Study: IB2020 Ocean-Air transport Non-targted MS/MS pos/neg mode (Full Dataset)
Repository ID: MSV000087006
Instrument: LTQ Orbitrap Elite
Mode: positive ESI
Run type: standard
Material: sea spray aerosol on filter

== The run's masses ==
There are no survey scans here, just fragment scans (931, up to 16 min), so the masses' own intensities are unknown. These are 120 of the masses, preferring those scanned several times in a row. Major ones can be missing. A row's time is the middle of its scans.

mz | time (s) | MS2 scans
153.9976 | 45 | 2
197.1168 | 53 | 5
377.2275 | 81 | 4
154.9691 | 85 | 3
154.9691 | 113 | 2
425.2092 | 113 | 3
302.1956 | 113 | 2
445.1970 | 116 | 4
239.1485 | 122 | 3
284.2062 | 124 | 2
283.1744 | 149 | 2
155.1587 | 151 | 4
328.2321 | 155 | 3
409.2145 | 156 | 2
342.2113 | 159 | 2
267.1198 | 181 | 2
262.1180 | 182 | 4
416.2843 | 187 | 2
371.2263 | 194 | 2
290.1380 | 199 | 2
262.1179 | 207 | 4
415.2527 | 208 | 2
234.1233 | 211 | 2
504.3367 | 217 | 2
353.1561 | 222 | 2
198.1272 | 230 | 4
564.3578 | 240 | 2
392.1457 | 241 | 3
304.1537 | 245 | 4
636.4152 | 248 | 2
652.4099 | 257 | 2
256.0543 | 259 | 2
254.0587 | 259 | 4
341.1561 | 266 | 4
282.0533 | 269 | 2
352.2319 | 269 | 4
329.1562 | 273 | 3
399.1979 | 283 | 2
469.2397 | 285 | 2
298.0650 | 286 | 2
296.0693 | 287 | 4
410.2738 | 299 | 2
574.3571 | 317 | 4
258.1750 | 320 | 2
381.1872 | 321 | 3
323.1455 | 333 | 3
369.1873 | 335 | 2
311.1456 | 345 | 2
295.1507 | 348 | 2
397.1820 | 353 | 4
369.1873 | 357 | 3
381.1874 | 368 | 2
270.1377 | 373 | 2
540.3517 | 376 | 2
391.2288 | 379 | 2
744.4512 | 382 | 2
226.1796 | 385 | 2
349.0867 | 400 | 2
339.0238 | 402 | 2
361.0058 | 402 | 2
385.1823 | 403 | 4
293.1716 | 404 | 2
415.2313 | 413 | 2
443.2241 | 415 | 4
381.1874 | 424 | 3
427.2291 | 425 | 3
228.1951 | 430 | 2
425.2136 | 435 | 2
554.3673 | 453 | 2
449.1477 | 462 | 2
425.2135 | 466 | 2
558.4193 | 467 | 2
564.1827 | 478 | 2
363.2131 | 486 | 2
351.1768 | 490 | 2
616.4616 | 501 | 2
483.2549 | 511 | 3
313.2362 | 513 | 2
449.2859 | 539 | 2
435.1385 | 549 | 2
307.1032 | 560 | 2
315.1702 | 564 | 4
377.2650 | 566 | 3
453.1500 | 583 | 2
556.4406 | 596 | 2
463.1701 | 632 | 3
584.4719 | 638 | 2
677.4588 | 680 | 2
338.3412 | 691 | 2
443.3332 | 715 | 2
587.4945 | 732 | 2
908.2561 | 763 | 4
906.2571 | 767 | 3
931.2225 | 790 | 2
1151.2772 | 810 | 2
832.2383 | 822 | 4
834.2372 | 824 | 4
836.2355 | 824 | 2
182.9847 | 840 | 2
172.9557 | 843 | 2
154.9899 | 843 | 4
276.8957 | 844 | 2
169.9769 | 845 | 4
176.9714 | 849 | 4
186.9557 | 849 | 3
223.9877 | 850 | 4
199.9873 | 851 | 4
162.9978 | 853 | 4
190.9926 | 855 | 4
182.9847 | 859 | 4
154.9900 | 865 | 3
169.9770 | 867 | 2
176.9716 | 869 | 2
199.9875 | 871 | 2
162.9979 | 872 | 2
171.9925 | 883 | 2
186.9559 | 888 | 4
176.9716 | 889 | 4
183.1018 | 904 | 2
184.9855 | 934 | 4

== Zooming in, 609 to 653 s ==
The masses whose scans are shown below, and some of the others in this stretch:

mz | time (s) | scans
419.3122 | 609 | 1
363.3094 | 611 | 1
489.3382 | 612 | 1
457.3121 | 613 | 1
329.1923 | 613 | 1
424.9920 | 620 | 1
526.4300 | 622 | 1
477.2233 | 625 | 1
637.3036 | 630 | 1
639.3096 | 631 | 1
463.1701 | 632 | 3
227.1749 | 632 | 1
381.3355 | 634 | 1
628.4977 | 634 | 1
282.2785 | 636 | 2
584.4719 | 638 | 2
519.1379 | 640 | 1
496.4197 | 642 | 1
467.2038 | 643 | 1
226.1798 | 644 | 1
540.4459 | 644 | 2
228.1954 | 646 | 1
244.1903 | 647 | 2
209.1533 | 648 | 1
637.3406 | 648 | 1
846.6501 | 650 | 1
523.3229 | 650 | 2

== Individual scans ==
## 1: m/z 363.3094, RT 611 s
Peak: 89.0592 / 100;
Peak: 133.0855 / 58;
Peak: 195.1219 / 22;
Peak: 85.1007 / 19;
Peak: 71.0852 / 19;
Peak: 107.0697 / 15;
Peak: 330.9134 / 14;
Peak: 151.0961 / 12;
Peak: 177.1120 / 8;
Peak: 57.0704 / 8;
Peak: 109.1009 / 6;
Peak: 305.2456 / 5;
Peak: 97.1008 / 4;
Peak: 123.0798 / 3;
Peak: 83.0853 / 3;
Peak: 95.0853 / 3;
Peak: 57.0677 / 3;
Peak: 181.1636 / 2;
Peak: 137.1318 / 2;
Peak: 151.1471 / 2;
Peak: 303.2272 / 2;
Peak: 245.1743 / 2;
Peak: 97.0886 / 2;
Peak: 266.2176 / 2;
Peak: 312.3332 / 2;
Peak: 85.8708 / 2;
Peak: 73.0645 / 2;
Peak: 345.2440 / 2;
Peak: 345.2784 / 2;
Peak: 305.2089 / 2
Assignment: [M+H]+ of C20H42O5; a weak lead is 3,6,9,12-Tetraoxatetracosan-1-ol, CCCCCCCCCCCCOCCOCCOCCOCCO or something close to it. Estimated probability 0.64. Likely class: Organooxygen compounds.
Annotated peaks: m/z 195.1219 C8H19O5+; m/z 151.0961 C6H15O4+; m/z 109.1009 C8H13+; m/z 107.0697 C4H11O3+; m/z 85.1007 C6H13+; m/z 71.0852 C5H11+; m/z 57.0704 C4H9+

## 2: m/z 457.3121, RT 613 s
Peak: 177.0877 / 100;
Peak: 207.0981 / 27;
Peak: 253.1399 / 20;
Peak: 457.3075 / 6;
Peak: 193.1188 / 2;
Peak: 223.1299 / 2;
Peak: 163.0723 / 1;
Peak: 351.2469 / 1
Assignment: Unassigned.

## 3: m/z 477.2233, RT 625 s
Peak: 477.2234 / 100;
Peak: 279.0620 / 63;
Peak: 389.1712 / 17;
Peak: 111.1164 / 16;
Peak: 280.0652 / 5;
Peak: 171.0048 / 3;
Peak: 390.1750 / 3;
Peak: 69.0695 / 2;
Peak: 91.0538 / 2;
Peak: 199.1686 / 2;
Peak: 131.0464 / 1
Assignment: [M+Na]+ of C27H34O6; a weak lead is CC(C)C(=O)OCC(C)(C)C(OC(=O)c1ccccc1C(=O)OCc1ccccc1)C(C)C or something close to it. Estimated probability 0.56. Likely class: Benzene and substituted derivatives.
Annotated peaks: m/z 477.2234 C27H34NaO6+ precursor; m/z 389.1712 C23H26NaO4+ loss of C4H8O2; m/z 279.0620 C15H12NaO4+; m/z 111.1164 C8H15+

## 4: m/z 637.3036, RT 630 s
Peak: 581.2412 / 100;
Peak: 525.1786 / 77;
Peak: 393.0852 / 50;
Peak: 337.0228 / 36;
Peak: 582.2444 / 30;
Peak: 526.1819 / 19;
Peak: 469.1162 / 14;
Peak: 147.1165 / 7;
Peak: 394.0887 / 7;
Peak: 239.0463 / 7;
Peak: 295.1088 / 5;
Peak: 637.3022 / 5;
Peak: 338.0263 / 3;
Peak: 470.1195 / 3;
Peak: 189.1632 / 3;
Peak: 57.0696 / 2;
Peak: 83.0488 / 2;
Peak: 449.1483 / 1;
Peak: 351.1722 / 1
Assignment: Best ion formula, uncertain: C33H51O8P2+. Estimated probability 0.58.
Structure candidates for C33H50O8P2 [M+H]+, most likely first: CC(C)(C)c1ccc(OP2(=O)OCC3(CO2)COP(=O)(Oc2ccc(C(C)(C)C)cc2C(C)(C)C)OC3)c(C(C)(C)C)c1 (47%); not listed (53%)
Annotated peaks: m/z 637.3022 C33H51O8P2+ precursor; m/z 581.2412 C29H43O8P2+ loss of C4H8; m/z 525.1786 C25H35O8P2+; m/z 469.1162 C21H27O8P2+; m/z 393.0852 C15H23O8P2+; m/z 337.0228 C11H15O8P2+; m/z 295.1088 C15H20O4P+; m/z 239.0463 C11H12O4P+; m/z 147.1165 C11H15+

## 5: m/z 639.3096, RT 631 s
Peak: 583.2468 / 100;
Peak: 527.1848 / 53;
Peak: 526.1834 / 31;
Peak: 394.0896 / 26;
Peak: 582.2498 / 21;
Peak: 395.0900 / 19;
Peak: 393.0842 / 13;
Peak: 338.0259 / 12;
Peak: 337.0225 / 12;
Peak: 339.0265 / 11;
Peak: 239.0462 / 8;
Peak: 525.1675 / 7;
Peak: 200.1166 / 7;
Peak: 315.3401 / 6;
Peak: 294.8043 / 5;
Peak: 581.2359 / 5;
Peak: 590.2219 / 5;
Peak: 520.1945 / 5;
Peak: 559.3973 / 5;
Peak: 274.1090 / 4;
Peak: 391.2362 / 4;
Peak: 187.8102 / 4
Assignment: Best ion formula, uncertain: C33H51O8P2+. What was isolated is the M+2 isotope of that ion.

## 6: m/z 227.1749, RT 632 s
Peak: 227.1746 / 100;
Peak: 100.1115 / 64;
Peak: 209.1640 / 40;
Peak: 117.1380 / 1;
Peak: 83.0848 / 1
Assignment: [M+H]+ of C12H22N2O2; best candidate, uncertain: 1,8-diazacyclotetradecane-2,7-dione, O=C1CCCCC(=O)NCCCCCCN1. Estimated probability 0.65.
Structure candidates for C12H22N2O2 [M+H]+, most likely first: 1,8-diazacyclotetradecane-2,7-dione, O=C1CCCCC(=O)NCCCCCCN1 (65%); not listed (35%)
Annotated peaks: m/z 227.1746 C12H23N2O2+ precursor; m/z 209.1640 C12H21N2O+ loss of H2O; m/z 100.1115 C6H14N+

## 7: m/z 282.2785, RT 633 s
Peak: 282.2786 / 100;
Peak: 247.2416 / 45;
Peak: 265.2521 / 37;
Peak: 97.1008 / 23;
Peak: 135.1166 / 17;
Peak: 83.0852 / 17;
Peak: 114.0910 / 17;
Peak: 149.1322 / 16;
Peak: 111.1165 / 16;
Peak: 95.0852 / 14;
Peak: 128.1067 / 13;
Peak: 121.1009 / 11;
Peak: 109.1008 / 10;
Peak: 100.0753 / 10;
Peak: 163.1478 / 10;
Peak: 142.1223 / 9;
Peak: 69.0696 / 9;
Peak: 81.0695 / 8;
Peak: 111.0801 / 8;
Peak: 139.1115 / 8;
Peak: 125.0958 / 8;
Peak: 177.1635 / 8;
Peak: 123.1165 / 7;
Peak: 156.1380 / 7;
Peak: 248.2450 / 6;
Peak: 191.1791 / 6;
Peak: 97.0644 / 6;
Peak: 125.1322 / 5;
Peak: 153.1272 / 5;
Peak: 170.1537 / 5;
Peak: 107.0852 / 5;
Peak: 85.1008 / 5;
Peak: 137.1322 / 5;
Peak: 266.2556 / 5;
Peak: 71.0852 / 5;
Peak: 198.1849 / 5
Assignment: Tentatively the lipid FA 18:1 amide (C18H35NO, [M+H]+). Estimated probability 0.51.
Annotated peaks: m/z 282.2786 C18H36NO+ precursor; m/z 265.2521 C18H33O+ loss of NH3; m/z 247.2416 C18H31+ loss of H2O + NH3; m/z 198.1849 C12H24NO+ loss of C6H12; m/z 170.1537 C10H20NO+; m/z 156.1380 C9H18NO+; m/z 153.1272 C10H17O+; m/z 149.1322 C11H17+; m/z 142.1223 C8H16NO+; m/z 139.1115 C9H15O+; m/z 137.1322 C10H17+; m/z 135.1166 C10H15+; m/z 128.1067 C7H14NO+; m/z 125.1322 C9H17+; m/z 125.0958 C8H13O+; m/z 123.1165 C9H15+; m/z 121.1009 C9H13+; m/z 114.0910 C6H12NO+; m/z 111.1165 C8H15+; m/z 111.0801 C7H11O+; m/z 109.1008 C8H13+; m/z 107.0852 C8H11+; m/z 100.0753 C5H10NO+; m/z 97.1008 C7H13+; m/z 97.0644 C6H9O+; m/z 95.0852 C7H11+; m/z 85.1008 C6H13+; m/z 83.0852 C6H11+; m/z 81.0695 C6H9+; m/z 71.0852 C5H11+; m/z 69.0696 C5H9+

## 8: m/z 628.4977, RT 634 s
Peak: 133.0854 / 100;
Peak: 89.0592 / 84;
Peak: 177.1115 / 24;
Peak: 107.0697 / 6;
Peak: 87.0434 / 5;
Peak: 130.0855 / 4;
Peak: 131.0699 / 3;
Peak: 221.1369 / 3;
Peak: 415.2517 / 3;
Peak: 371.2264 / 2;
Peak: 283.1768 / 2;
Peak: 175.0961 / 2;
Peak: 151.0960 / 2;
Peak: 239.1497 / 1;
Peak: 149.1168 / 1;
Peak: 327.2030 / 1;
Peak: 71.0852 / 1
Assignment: Ion C32H70NO10+, likely [M+NH4]+ of C32H66O10; structure open. Estimated probability 0.82. Likely class: Organooxygen compounds.
Structure candidates for C32H66O10 [M+NH4]+, most likely first: CCCCCCCCCCCCCCOCCOCCOCCOCCOCCOCCOCCOCCOCCO (46%); not listed (54%)
Annotated peaks: m/z 177.1115 C8H17O4+; m/z 133.0854 C6H13O3+; m/z 107.0697 C4H11O3+; m/z 89.0592 C4H9O2+; m/z 87.0434 C4H7O2+

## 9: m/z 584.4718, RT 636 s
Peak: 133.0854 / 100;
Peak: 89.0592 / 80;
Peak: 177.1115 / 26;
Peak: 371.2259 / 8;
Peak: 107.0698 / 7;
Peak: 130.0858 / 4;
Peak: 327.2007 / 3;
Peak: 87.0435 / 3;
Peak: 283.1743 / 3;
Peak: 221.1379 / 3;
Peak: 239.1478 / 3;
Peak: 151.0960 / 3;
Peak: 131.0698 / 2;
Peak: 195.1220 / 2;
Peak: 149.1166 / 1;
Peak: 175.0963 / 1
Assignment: [M+NH4]+ of C30H62O9; a weak lead is CCCCCCCCCCCCCCOCCOCCOCCOCCOCCOCCOCCOCCO or something close to it. Estimated probability 0.60.
Annotated peaks: m/z 371.2259 C16H35O9+; m/z 177.1115 C8H17O4+; m/z 133.0854 C6H13O3+; m/z 107.0698 C4H11O3+; m/z 89.0592 C4H9O2+

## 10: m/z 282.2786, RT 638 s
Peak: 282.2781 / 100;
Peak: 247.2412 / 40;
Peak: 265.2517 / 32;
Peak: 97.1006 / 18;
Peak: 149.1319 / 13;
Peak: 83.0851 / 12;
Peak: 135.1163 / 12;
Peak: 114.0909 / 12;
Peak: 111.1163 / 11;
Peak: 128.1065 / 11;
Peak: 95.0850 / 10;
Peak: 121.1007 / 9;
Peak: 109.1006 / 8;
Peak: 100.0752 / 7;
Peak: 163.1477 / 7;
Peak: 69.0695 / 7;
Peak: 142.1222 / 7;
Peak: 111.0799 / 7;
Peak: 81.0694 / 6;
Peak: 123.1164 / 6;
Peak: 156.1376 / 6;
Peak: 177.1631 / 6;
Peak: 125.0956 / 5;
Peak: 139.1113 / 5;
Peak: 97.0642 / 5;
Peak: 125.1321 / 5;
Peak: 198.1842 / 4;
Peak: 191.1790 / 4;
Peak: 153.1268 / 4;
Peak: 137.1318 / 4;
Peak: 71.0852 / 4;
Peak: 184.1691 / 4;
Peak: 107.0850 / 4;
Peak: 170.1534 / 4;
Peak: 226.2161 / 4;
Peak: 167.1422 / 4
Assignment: Tentatively the lipid FA 18:1 amide (C18H35NO, [M+H]+). Estimated probability 0.53.
Annotated peaks: m/z 282.2781 C18H36NO+ precursor; m/z 265.2517 C18H33O+ loss of NH3; m/z 247.2412 C18H31+ loss of H2O + NH3; m/z 226.2161 C14H28NO+ loss of C4H8; m/z 198.1842 C12H24NO+ loss of C6H12; m/z 184.1691 C11H22NO+ loss of C7H14; m/z 170.1534 C10H20NO+; m/z 167.1422 C11H19O+; m/z 156.1376 C9H18NO+; m/z 153.1268 C10H17O+; m/z 149.1319 C11H17+; m/z 142.1222 C8H16NO+; m/z 139.1113 C9H15O+; m/z 137.1318 C10H17+; m/z 135.1163 C10H15+; m/z 128.1065 C7H14NO+; m/z 125.1321 C9H17+; m/z 125.0956 C8H13O+; m/z 123.1164 C9H15+; m/z 121.1007 C9H13+; m/z 114.0909 C6H12NO+; m/z 111.1163 C8H15+; m/z 111.0799 C7H11O+; m/z 109.1006 C8H13+; m/z 107.0850 C8H11+; m/z 100.0752 C5H10NO+; m/z 97.1006 C7H13+; m/z 97.0642 C6H9O+; m/z 95.0850 C7H11+; m/z 83.0851 C6H11+; m/z 81.0694 C6H9+; m/z 71.0852 C5H11+; m/z 69.0695 C5H9+

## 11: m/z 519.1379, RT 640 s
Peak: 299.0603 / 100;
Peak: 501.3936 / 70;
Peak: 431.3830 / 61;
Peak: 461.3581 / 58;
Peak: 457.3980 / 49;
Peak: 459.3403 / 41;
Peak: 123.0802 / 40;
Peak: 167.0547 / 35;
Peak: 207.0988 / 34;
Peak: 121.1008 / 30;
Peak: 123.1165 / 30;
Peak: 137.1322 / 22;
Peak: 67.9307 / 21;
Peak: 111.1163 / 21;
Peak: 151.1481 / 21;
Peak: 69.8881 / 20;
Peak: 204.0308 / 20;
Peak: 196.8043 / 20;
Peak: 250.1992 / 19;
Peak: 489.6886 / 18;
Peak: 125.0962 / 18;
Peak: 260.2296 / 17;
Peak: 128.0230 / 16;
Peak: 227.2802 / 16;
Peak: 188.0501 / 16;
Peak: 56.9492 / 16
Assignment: Reads as siloxane background ion. This scan alone may not settle the call. Estimated probability 0.93.

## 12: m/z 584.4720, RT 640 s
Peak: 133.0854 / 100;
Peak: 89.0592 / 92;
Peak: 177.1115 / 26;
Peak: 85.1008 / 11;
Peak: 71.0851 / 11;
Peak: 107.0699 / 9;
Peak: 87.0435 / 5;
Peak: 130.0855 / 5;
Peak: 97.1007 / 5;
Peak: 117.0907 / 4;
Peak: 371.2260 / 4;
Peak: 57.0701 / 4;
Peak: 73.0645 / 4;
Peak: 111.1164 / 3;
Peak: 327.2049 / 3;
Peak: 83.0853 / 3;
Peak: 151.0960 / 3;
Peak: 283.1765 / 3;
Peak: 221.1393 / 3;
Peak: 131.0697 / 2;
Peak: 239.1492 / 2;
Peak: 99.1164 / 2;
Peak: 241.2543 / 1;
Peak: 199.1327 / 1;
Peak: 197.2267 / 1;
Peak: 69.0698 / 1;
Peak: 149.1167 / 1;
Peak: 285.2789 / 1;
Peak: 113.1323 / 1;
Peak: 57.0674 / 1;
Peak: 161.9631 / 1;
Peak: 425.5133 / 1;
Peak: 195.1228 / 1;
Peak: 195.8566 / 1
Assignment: [M+NH4]+ of C30H62O9; a weak lead is CCCCCCCCCCCCCCOCCOCCOCCOCCOCCOCCOCCOCCO or something close to it. Estimated probability 0.64. Likely class: Organooxygen compounds.
Annotated peaks: m/z 371.2260 C16H35O9+; m/z 177.1115 C8H17O4+; m/z 133.0854 C6H13O3+; m/z 117.0907 C6H13O2+; m/z 107.0699 C4H11O3+; m/z 97.1007 C7H13+; m/z 89.0592 C4H9O2+; m/z 87.0435 C4H7O2+; m/z 85.1008 C6H13+; m/z 71.0851 C5H11+; m/z 57.0701 C4H9+

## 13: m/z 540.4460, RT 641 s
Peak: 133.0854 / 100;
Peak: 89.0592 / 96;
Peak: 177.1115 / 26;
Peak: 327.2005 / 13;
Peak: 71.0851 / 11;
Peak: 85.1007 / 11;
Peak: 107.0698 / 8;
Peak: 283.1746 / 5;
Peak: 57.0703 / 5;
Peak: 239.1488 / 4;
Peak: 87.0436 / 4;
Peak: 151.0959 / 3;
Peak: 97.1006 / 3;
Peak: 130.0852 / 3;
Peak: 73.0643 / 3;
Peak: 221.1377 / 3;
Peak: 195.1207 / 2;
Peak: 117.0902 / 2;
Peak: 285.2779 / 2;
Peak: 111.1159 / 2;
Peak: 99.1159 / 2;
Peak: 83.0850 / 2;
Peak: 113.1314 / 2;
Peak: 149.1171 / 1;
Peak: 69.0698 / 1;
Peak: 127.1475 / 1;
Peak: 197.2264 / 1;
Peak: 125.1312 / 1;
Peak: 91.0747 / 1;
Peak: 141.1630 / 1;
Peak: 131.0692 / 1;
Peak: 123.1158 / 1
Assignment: [M+NH4]+ of C28H58O8; a weak lead is CCCCCCCCCCCCCCOCCOCCOCCOCCOCCOCCOCCO or something close to it. Estimated probability 0.58.
Annotated peaks: m/z 327.2005 C14H31O8+; m/z 283.1746 C12H27O7+; m/z 239.1488 C10H23O6+; m/z 107.0698 C4H11O3+; m/z 85.1007 C6H13+; m/z 71.0851 C5H11+; m/z 57.0703 C4H9+

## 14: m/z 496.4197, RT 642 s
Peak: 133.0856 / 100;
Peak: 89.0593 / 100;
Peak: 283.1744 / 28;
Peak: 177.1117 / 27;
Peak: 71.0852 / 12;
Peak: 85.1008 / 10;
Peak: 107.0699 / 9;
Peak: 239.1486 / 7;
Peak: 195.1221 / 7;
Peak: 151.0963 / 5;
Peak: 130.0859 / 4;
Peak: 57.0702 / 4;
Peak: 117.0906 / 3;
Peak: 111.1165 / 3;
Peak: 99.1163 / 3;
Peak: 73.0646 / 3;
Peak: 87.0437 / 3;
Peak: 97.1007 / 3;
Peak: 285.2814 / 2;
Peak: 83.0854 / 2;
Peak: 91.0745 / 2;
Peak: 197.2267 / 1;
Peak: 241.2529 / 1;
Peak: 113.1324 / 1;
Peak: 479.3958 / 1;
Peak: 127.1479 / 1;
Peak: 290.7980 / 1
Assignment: Ion C26H58NO7+, likely [M+NH4]+ of C26H54O7; structure open. Estimated probability 0.89.
Annotated peaks: m/z 283.1744 C12H27O7+; m/z 239.1486 C10H23O6+; m/z 195.1221 C8H19O5+; m/z 151.0963 C6H15O4+; m/z 107.0699 C4H11O3+; m/z 85.1008 C6H13+; m/z 71.0852 C5H11+; m/z 57.0702 C4H9+

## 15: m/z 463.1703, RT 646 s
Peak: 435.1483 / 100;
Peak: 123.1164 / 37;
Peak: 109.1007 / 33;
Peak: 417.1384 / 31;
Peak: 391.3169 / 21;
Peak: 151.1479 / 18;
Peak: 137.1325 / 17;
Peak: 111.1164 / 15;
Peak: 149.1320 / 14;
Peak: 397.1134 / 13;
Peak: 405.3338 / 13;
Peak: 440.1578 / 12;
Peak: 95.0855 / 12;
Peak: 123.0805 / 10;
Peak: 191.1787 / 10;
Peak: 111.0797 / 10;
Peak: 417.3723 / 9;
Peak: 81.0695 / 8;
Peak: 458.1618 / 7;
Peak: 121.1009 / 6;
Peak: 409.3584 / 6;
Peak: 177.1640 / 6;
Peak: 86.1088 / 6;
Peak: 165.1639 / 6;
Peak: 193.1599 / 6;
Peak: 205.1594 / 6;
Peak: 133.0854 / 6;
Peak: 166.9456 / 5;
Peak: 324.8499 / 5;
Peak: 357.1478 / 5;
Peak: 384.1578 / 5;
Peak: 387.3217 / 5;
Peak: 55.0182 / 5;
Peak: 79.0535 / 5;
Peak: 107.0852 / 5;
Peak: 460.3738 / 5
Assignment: Small ions: 151.1479 C11H19+, 149.1320 C11H17+, 133.0854 C6H13O3+, 123.1164 C9H15+, 123.0805 C8H11O+, 121.1009 C9H13+, 111.1164 C8H15+, 111.0797 C7H11O+, 109.1007 C8H13+, 107.0852 C8H11+, 95.0855 C7H11+, 81.0695 C6H9+, 79.0535 C6H7+.

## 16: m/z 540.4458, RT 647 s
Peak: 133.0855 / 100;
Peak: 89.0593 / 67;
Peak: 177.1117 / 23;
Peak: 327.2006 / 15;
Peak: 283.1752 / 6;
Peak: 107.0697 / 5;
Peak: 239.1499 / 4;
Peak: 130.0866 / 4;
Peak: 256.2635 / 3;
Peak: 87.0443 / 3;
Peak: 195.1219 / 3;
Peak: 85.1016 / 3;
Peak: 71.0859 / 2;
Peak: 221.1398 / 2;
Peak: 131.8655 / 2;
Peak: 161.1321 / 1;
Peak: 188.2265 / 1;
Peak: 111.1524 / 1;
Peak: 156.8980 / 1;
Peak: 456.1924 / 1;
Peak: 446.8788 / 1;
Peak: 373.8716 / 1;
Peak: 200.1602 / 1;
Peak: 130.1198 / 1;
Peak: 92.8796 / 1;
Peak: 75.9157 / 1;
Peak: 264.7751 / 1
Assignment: [M+NH4]+ of C28H58O8; a weak lead is CCCCCCCCCCCCCCOCCOCCOCCOCCOCCOCCOCCO or something close to it. Estimated probability 0.59.
Annotated peaks: m/z 327.2006 C14H31O8+; m/z 107.0697 C4H11O3+

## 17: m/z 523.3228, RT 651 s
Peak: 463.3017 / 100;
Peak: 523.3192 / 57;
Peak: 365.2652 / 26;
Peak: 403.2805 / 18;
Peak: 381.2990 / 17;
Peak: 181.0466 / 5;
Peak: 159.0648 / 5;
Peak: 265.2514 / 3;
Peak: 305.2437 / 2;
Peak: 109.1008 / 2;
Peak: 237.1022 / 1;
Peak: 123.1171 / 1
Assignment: Ion C27H48NaO8+, likely [M+Na]+ of C27H48O8; structure open. Estimated probability 1.00.
Annotated peaks: m/z 523.3192 C27H48NaO8+ precursor; m/z 463.3017 C25H44NaO6+ loss of C2H4O2; m/z 403.2805 C23H40NaO4+; m/z 381.2990 C23H41O4+; m/z 365.2652 C20H38NaO4+; m/z 181.0466 C7H10NaO4+; m/z 159.0648 C7H11O4+

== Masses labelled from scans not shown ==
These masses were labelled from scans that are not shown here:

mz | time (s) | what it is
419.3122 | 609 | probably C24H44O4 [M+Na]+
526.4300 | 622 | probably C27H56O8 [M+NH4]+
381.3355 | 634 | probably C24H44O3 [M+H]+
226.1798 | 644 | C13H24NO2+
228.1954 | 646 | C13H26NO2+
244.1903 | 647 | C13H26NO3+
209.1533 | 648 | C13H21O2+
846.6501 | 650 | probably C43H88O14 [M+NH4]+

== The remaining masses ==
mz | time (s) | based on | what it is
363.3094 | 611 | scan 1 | tentatively 3,6,9,12-Tetraoxatetracosan-1-ol or an isomer, C20H42O5 [M+H]+, usually a lab contaminant
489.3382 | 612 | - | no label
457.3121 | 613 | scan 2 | no label
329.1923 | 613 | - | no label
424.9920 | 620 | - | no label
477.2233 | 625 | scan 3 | tentatively CC(C)C(=O)OCC(C)(C)C(OC(=O)c1ccccc1C(=O)OCc1ccccc1)C(C)C or an isomer, C27H34O6 [M+Na]+, usually a lab contaminant
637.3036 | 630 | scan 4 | tentatively C33H51O8P2+
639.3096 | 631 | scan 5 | perhaps an isotope peak of C33H51O8P2+
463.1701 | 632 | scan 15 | no label
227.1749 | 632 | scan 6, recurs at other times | tentatively 1,8-diazacyclotetradecane-2,7-dione, C12H22N2O2 [M+H]+, usually a lab contaminant (perhaps background, or a peak's tail)
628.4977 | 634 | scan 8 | probably C32H66O10 [M+NH4]+
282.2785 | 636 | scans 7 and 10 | tentatively FA 18:1 amide, C18H35NO [M+H]+, usually a lab contaminant
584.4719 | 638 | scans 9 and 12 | tentatively CCCCCCCCCCCCCCOCCOCCOCCOCCOCCOCCOCCOCCO or an isomer, C30H62O9 [M+NH4]+, usually a lab contaminant
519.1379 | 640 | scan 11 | probably a siloxane background ion
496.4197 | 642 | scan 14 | probably C26H54O7 [M+NH4]+
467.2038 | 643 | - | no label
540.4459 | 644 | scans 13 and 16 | tentatively CCCCCCCCCCCCCCOCCOCCOCCOCCOCCOCCOCCO or an isomer, C28H58O8 [M+NH4]+, usually a lab contaminant
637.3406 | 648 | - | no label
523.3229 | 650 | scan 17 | probably C27H48O8 [M+Na]+